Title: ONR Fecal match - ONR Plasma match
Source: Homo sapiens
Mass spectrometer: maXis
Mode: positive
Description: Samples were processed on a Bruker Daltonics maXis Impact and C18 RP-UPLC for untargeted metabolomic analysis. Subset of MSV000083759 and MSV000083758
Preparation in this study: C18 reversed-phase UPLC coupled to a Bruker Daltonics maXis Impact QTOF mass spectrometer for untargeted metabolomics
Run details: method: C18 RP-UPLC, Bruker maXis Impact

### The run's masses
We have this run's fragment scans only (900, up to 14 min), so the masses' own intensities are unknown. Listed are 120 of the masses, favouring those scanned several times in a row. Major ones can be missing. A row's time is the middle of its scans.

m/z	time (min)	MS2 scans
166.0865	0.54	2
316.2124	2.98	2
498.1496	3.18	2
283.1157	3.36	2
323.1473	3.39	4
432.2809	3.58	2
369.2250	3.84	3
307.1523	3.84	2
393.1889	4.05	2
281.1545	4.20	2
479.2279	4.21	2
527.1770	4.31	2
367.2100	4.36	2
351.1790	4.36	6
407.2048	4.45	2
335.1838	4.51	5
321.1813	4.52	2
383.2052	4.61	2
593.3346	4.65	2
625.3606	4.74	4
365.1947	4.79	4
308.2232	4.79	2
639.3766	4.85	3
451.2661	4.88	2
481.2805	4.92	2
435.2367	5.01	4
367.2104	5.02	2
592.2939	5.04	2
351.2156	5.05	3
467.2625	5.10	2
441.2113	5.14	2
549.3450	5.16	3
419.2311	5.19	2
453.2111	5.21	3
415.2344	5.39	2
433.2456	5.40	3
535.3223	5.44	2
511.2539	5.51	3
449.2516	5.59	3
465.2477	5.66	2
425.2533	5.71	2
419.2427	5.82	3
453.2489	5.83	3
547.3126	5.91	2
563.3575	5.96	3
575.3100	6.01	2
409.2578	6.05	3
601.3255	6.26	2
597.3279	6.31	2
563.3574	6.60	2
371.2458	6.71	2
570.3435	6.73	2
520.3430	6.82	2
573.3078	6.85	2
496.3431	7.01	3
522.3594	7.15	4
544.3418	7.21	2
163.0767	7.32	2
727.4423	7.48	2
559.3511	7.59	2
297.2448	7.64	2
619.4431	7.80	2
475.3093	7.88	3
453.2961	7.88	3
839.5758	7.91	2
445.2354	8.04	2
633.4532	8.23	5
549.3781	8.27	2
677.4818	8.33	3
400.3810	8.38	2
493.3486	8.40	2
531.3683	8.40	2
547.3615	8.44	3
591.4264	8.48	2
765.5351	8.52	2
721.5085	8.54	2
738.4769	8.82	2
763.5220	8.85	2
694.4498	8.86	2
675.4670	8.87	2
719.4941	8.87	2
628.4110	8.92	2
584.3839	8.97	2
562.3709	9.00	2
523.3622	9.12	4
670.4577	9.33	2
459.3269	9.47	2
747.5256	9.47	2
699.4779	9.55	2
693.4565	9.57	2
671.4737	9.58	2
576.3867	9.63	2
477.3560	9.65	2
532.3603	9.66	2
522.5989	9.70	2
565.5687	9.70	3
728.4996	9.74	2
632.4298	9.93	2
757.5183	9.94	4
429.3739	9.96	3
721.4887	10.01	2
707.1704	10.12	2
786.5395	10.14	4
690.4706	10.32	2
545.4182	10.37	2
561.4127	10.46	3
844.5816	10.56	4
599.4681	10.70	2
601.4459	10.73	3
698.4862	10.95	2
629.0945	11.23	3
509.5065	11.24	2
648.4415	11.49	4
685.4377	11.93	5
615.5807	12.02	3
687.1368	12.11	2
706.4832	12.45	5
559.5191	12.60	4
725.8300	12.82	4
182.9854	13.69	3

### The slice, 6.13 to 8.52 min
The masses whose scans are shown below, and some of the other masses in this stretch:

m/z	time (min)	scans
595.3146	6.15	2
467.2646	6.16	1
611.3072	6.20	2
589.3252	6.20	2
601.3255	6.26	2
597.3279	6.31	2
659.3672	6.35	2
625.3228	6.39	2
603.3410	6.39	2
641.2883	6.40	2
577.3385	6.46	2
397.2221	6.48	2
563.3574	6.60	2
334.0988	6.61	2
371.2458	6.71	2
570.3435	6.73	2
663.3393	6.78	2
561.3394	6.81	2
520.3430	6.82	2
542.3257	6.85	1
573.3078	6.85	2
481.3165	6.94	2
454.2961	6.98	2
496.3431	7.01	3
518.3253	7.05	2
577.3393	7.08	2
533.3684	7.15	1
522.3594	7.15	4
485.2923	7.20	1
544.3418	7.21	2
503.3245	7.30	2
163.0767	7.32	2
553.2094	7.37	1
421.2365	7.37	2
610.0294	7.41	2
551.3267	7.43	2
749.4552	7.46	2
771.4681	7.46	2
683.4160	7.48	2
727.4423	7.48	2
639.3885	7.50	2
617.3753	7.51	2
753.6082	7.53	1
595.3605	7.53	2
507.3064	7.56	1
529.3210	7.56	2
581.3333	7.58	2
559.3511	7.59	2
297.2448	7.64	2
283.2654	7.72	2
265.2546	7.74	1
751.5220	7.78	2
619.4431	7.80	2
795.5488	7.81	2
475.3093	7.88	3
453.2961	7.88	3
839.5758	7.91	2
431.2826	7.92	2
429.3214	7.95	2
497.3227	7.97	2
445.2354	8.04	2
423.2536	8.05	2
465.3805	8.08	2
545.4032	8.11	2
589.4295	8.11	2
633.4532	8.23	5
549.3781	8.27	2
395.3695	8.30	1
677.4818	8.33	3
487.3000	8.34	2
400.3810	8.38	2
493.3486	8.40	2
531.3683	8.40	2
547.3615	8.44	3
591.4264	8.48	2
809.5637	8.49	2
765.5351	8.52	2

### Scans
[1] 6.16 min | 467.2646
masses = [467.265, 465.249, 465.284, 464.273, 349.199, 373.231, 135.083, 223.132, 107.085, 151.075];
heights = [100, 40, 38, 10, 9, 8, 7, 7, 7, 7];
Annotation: Best ion formula, uncertain: C25H39O8+.

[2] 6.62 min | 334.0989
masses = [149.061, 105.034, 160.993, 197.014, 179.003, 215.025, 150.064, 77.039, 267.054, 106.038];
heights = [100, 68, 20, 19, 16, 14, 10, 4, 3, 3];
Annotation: No formula scored well. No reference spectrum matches.

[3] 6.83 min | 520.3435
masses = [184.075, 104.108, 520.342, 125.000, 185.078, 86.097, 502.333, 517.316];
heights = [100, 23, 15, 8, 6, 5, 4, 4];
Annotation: lysophosphatidylcholine; LPC 18:2; C26H50NO7P; [M+H]+.
Assigned peaks:
520.342 C26H51NO7P+ (precursor)
502.333 C26H49NO6P+ (loss of H2O)
125.000 C2H6O4P+
104.108 C5H14NO+
86.097 C5H12N+

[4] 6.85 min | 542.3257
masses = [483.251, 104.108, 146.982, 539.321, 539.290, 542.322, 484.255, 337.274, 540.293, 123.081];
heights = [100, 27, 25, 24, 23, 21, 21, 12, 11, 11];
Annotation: Elutes with scan 3, and the two masses fit one molecule, C26H50NO7P, as [M+H]+ there and [M+Na]+ here. Likely the lipid LPC 18:2 (C26H50NO7P, [M+Na]+). Another ion of the same compound would help confirm this.
Assigned peaks:
542.322 C26H50NNaO7P+ (precursor)
483.251 C23H41NaO7P+ (loss of C3H9N)
146.982 C2H5NaO4P+
123.081 C8H11O+
104.108 C5H14NO+

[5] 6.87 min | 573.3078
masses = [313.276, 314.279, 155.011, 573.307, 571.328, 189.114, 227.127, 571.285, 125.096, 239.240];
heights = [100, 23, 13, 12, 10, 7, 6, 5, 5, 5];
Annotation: Likely the lipid LPI 16:0 (C25H49O12P, [M+H]+).
Assigned peaks:
573.307 C25H50O12P+ (precursor)
313.276 C19H37O3+
239.240 C16H31O+
227.127 C12H19O4+
189.114 C9H17O4+
155.011 C3H8O5P+
125.096 C8H13O+

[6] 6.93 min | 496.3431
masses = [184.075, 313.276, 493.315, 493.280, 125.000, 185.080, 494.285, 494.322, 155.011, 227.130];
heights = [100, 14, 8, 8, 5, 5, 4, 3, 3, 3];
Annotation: Ion formula C24H51NO7P+; adduct and structure open.
Assigned peaks:
313.276 C19H37O3+
125.000 C2H6O4P+

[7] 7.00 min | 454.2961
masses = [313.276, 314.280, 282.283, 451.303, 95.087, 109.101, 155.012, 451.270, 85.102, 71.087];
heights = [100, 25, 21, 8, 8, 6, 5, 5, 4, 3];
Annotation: Lipid: LPE 16:0 (C21H44NO7P, [M+H]+).
Assigned peaks:
313.276 C19H37O3+
282.283 C18H36NO+
109.101 C8H13+
95.087 C7H11+
85.102 C6H13+

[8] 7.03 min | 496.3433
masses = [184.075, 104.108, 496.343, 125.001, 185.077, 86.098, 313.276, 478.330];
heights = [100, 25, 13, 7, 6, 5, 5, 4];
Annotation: Fragments are those of a lysophosphatidylcholine. Mass fits LPC 16:0, C24H50NO7P, as [M+H]+.
Assigned peaks:
496.343 C24H51NO7P+ (precursor)
313.276 C19H37O3+
125.001 C2H6O4P+
104.108 C5H14NO+
86.098 C5H12N+

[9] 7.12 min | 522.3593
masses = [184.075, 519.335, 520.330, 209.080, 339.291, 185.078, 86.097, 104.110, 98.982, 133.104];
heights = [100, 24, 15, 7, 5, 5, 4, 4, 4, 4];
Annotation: Ion formula C26H53NO7P+; adduct and structure open.
Assigned peaks:
339.291 C21H39O3+
209.080 C11H13O4+
133.104 C10H13+
86.097 C5H12N+

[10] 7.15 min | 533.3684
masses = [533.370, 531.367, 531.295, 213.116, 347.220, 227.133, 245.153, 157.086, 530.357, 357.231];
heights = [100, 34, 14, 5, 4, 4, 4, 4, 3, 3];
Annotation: No formula scored well. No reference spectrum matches.

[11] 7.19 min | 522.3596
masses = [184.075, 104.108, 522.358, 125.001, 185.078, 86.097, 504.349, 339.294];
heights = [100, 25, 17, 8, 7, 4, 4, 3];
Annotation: Level 3: LPC 18:1 | C26H52NO7P | [M+H]+.
Assigned peaks:
522.358 C26H53NO7P+ (precursor)
125.001 C2H6O4P+
104.108 C5H14NO+
86.097 C5H12N+

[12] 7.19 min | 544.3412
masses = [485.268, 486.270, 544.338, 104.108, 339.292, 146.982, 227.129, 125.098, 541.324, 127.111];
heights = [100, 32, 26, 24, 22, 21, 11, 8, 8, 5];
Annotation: Appears at about the same time as scan 11, and together they fit one molecule, C26H52NO7P, as [M+H]+ there and [M+Na]+ here. A weak lead: LPC 18:1, C26H52NO7P, [M+Na]+.
Assigned peaks:
544.338 C26H52NNaO7P+ (precursor)
485.268 C23H43NaO7P+ (loss of C3H9N)
146.982 C2H5NaO4P+
127.111 C8H15O+
125.098 C8H13O+
104.108 C5H14NO+

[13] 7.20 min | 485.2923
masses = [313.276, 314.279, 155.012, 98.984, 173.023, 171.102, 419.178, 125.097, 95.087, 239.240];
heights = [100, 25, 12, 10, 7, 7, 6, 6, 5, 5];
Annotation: A weak lead: LPG 16:0, C22H45O9P, [M+H]+. A better scan would help confirm this.
Assigned peaks:
313.276 C19H37O3+
239.240 C16H31O+
171.102 C9H15O3+
125.097 C8H13O+
98.984 H4O4P+
95.087 C7H11+

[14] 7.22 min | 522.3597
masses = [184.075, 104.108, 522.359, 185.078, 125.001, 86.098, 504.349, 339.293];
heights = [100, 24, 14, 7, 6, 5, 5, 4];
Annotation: Fragments are those of a lysophosphatidylcholine. Mass fits LPC 18:1, C26H52NO7P, as [M+H]+.
Assigned peaks:
522.359 C26H53NO7P+ (precursor)
504.349 C26H51NO6P+ (loss of H2O)
125.001 C2H6O4P+
104.108 C5H14NO+
86.098 C5H12N+

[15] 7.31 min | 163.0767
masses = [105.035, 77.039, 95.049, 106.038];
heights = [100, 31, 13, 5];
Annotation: Ion formula C10H11O2+; adduct and structure open.
Chance of each structure:
Allyl benzoate, C=CCOC(=O)c1ccccc1 as [M+H]+ 28%
Benzoylacetone, CC(=O)CC(=O)c1ccccc1 as [M+H]+ 11%
3-hydroxypropyl benzoate, O=C(OCCCO)c1ccccc1 as [M+H-H2O]+ 6%
none of these 55%
Assigned peaks:
105.035 C7H5O+ (loss of C3H6O)
95.049 C6H7O+ (loss of C4H4O)
77.039 C6H5+ (loss of C4H6O2)

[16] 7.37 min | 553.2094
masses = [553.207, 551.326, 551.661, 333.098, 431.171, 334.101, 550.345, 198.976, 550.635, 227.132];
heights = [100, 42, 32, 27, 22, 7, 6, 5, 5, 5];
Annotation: No formula scored well. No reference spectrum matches.

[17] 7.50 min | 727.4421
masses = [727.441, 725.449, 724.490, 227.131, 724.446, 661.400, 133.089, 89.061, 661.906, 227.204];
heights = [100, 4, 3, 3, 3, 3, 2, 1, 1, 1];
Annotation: By mass alone: 89.061 C4H9O2+. Often a marker: 89.061 (polyethylene glycol unit); isomers are possible. No formula scored well. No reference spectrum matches.

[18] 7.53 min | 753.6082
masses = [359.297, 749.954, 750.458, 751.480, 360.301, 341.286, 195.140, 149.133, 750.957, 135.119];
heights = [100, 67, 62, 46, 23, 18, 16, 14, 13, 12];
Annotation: Ion formula C48H81O6+; adduct and structure open.

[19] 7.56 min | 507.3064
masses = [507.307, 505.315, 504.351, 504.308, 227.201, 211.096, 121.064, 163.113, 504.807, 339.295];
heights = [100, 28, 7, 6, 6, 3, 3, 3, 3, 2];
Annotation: No formula scored well. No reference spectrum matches.

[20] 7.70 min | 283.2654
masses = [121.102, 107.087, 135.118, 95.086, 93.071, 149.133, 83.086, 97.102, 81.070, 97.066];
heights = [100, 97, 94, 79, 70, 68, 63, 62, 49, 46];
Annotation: Ion formula C18H35O2+; adduct and structure open.
Assigned peaks:
149.133 C11H17+
135.118 C10H15+
121.102 C9H13+
107.087 C8H11+
97.102 C7H13+
97.066 C6H9O+
95.086 C7H11+
93.071 C7H9+
83.086 C6H11+
81.070 C6H9+

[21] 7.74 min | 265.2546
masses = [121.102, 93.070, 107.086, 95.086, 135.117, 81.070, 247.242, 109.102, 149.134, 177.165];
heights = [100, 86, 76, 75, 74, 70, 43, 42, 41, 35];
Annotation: Ion formula C18H33O+; adduct and structure open. A better scan would help confirm this.
Assigned peaks:
247.242 C18H31+ (loss of H2O)
177.165 C13H21+ (loss of C5H12O)
149.134 C11H17+
135.117 C10H15+
121.102 C9H13+
109.102 C8H13+
107.086 C8H11+
95.086 C7H11+
93.070 C7H9+
81.070 C6H9+

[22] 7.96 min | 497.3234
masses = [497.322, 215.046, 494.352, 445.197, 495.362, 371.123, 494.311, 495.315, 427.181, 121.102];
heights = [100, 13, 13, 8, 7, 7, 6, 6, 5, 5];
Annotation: No formula scored well. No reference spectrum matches.

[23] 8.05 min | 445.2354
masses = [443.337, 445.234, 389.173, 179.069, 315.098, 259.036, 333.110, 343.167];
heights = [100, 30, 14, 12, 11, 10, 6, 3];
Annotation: Best ion formula, uncertain: C20H39NaO7P+. Much of the strong signal is not assigned to this ion.

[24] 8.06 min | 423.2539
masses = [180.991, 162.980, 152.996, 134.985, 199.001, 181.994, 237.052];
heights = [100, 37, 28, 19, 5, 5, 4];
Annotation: [M+H]+ of C20H39O7P; best candidate, uncertain: dibutyl 2-dibutoxyphosphorylbutanedioate, CCCCOC(=O)CC(C(=O)OCCCC)P(=O)(OCCCC)OCCCC. A better scan would help confirm this.
Chance of each structure for C20H39O7P [M+H]+:
dibutyl 2-dibutoxyphosphorylbutanedioate, CCCCOC(=O)CC(C(=O)OCCCC)P(=O)(OCCCC)OCCCC 58%
none of these 42%
Assigned peaks:
237.052 C8H14O6P+
199.001 C4H8O7P+
180.991 C4H6O6P+
162.980 C4H4O5P+
152.996 C3H6O5P+
134.985 C3H4O4P+

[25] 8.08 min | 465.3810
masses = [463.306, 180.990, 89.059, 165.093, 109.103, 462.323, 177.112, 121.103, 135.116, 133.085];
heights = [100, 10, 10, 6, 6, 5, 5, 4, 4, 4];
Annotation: By mass alone: 109.103 C8H13+, 89.059 C4H9O2+. No formula scored well. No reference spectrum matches.

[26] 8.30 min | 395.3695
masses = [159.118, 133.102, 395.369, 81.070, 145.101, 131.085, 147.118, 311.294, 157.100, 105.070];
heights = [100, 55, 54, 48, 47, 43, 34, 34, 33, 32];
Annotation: Ranked ion formulas (unconfirmed): C29H47+, score 0.51; C24H47N2O2+, score 0.09. If C29H47+: assigned product ions: 159.118 C12H15+, 147.118 C11H15+, 145.101 C11H13+, 133.102 C10H13+, 131.085 C10H11+, 105.070 C8H9+, 81.070 C6H9+. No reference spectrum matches.

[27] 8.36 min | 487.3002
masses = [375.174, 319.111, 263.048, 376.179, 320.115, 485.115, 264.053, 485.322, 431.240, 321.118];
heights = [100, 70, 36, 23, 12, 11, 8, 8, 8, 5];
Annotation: [M+H]+ of C29H43O4P; best candidate, uncertain: CC(C)(C)c1cc2c(c(C(C)(C)C)c1)OP(=O)(O)Oc1c(cc(C(C)(C)C)cc1C(C)(C)C)C2.
Chance of each structure for C29H43O4P [M+H]+:
CC(C)(C)c1cc2c(c(C(C)(C)C)c1)OP(=O)(O)Oc1c(cc(C(C)(C)C)cc1C(C)(C)C)C2 57%
none of these 43%
Assigned peaks:
431.240 C25H36O4P+ (loss of C4H8)
375.174 C21H28O4P+
319.111 C17H20O4P+

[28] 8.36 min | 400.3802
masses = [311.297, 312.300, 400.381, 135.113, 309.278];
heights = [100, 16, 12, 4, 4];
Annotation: [M]+ of C24H50NO3; a weak lead is 2-hydroxyethyl-dimethyl-(2-octadecanoyloxyethyl)azanium, CCCCCCCCCCCCCCCCCC(=O)OCC[N+](C)(C)CCO or something close to it.
Assigned peaks:
400.381 C24H50NO3+ (precursor)
311.297 C20H39O2+ (loss of C4H11NO)

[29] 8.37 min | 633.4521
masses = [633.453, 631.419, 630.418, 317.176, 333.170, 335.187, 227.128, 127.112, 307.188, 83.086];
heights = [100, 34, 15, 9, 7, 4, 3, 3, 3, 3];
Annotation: By mass alone: 83.086 C6H11+. No formula scored well. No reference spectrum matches.

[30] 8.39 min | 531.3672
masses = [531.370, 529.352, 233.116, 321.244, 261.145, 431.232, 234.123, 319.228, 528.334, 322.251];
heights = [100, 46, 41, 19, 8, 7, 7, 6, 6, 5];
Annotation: C30H52NaO6+; most likely C30H52O6 as [M+Na]+. No structure assigned.
Assigned peaks:
531.370 C30H52NaO6+ (precursor)
261.145 C14H22NaO3+

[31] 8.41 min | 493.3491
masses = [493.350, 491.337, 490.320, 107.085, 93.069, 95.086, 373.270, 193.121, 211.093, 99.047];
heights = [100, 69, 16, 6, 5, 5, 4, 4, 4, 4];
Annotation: Best ion formula, uncertain: C27H50NaO6+.

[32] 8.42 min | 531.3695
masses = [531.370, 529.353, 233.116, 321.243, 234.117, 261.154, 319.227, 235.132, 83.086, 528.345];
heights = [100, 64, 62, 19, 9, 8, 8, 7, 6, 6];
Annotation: C30H52NaO6+; most likely C30H52O6 as [M+Na]+. No structure assigned. A better scan would help confirm this.
Assigned peaks:
531.370 C30H52NaO6+ (precursor)
83.086 C6H11+

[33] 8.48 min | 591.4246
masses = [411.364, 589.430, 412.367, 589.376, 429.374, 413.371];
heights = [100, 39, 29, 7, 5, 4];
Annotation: C35H59O7+; most likely C35H58O7 as [M+H]+. No structure assigned.
Chance of each structure for C35H58O7 [M+H]+:
CCC(CCC(C)C1CCC2C3C(=O)C=C4CC(OC5OC(CO)C(O)C(O)C5O)CCC4(C)C3CCC12C)C(C)C 47%
none of these 53%
Assigned peaks:
429.374 C29H49O2+
411.364 C29H47O+

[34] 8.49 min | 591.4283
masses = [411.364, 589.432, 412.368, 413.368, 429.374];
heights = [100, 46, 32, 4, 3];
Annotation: C35H59O7+; most likely C35H58O7 as [M+H]+. No structure assigned.
Chance of each structure for C35H58O7 [M+H]+:
CCC(CCC(C)C1CCC2C3C(=O)C=C4CC(OC5OC(CO)C(O)C(O)C5O)CCC4(C)C3CCC12C)C(C)C 47%
none of these 53%
Assigned peaks:
411.364 C29H47O+

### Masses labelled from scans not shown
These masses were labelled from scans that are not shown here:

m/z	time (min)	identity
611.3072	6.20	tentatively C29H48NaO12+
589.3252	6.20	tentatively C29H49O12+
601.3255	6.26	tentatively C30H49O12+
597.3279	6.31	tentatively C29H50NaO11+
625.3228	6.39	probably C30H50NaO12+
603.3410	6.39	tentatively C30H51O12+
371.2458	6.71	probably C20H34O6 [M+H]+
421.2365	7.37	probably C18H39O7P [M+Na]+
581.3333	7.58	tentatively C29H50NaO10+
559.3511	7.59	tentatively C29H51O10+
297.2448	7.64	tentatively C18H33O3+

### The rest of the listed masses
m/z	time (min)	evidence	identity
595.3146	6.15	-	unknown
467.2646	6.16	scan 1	tentatively C25H39O8+
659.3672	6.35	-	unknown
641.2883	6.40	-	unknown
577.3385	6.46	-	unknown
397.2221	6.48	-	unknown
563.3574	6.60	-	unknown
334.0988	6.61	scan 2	unknown
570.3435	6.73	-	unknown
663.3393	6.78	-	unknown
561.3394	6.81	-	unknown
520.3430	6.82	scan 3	LPC 18:2, C26H50NO7P [M+H]+
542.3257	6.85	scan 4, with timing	probably [M+Na]+ of the molecule that gives 520.3430 (LPC 18:2)
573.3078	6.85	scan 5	likely LPI 16:0, C25H49O12P [M+H]+
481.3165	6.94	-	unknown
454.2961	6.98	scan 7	LPE 16:0, C21H44NO7P [M+H]+
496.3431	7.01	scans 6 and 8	LPC 16:0, C24H50NO7P [M+H]+
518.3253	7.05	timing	probably [M+Na]+ of the molecule that gives 496.3431 (LPC 16:0)
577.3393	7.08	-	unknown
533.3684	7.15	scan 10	unknown
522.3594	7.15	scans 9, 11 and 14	LPC 18:1, C26H52NO7P [M+H]+
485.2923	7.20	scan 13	tentatively LPG 16:0, C22H45O9P [M+H]+
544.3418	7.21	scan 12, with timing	probably [M+Na]+ of the molecule that gives 522.3594 (LPC 18:1)
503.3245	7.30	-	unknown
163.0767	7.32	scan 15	C10H11O2+
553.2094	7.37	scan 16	unknown
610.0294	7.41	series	likely an ethoxylated polymer, one of a series 44.026 Da apart in neutral mass
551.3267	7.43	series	likely an ethoxylated polymer, one of a series 44.026 Da apart in neutral mass
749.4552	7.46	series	likely an ethoxylated polymer, one of a series 44.026 Da apart in neutral mass
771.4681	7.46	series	likely an ethoxylated polymer, one of a series 44.026 Da apart in neutral mass
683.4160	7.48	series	likely an ethoxylated polymer, one of a series 44.026 Da apart in neutral mass
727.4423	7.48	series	likely an ethoxylated polymer, one of a series 44.026 Da apart in neutral mass
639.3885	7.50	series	likely an ethoxylated polymer, one of a series 44.026 Da apart in neutral mass
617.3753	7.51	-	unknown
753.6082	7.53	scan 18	probably C48H81O6+
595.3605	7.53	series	likely an ethoxylated polymer, one of a series 44.026 Da apart in neutral mass
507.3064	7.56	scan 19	unknown
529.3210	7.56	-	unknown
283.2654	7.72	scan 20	C18H35O2+
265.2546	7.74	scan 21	probably C18H33O+
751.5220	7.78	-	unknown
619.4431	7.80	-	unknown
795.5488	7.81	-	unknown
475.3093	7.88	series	likely an ethoxylated polymer, one of a series 44.026 Da apart in neutral mass
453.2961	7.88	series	likely an ethoxylated polymer, one of a series 44.026 Da apart in neutral mass
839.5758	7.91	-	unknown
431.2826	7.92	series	likely an ethoxylated polymer, one of a series 44.026 Da apart in neutral mass
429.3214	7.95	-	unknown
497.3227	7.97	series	likely an ethoxylated polymer, one of a series 44.026 Da apart in neutral mass
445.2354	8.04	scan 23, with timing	probably [M+Na]+ of the molecule that gives 423.2536 (tentatively dibutyl 2-dibutoxyphosphorylbutanedioate), usually a lab contaminant
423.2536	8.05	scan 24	tentatively dibutyl 2-dibutoxyphosphorylbutanedioate, C20H39O7P [M+H]+, usually a lab contaminant
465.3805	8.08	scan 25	unknown
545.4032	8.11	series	likely an ethoxylated polymer, one of a series 44.026 Da apart in neutral mass
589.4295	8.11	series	likely an ethoxylated polymer, one of a series 44.026 Da apart in neutral mass
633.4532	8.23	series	likely an ethoxylated polymer, one of a series 44.026 Da apart in neutral mass
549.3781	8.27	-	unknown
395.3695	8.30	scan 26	unknown
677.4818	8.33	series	likely an ethoxylated polymer, one of a series 44.026 Da apart in neutral mass
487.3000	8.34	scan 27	tentatively CC(C)(C)c1cc2c(c(C(C)(C)C)c1)OP(=O)(O)Oc1c(cc(C(C)(C)C)cc1C(C)(C)C)C2, C29H43O4P [M+H]+, usually a lab contaminant
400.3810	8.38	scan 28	tentatively 2-hydroxyethyl-dimethyl-(2-octadecanoyloxyethyl)azanium or an isomer, C24H50NO3 [M]+, usually a lab contaminant
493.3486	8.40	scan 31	tentatively C27H50NaO6+
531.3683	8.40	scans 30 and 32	probably C30H52O6 [M+Na]+
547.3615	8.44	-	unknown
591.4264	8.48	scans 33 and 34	probably C35H58O7 [M+H]+
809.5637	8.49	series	likely an ethoxylated polymer, one of a series 44.026 Da apart in neutral mass
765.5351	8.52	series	likely an ethoxylated polymer, one of a series 44.026 Da apart in neutral mass

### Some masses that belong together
- At 6.82 min, 2 masses probably come from one molecule, LPC 18:2 (C26H50NO7P): 520.3430 [M+H]+ and 542.3257 [M+Na]+.
- At 7.01 min, 2 masses probably come from one molecule, LPC 16:0 (C24H50NO7P): 496.3431 [M+H]+ and 518.3253 [M+Na]+.
- At 7.15 min, 2 masses probably come from one molecule, LPC 18:1 (C26H52NO7P): 522.3594 [M+H]+ and 544.3418 [M+Na]+.
- At 8.05 min, 2 masses probably come from one molecule, tentatively dibutyl 2-dibutoxyphosphorylbutanedioate (C20H39O7P), usually a lab contaminant: 423.2536 [M+H]+ and 445.2354 [M+Na]+.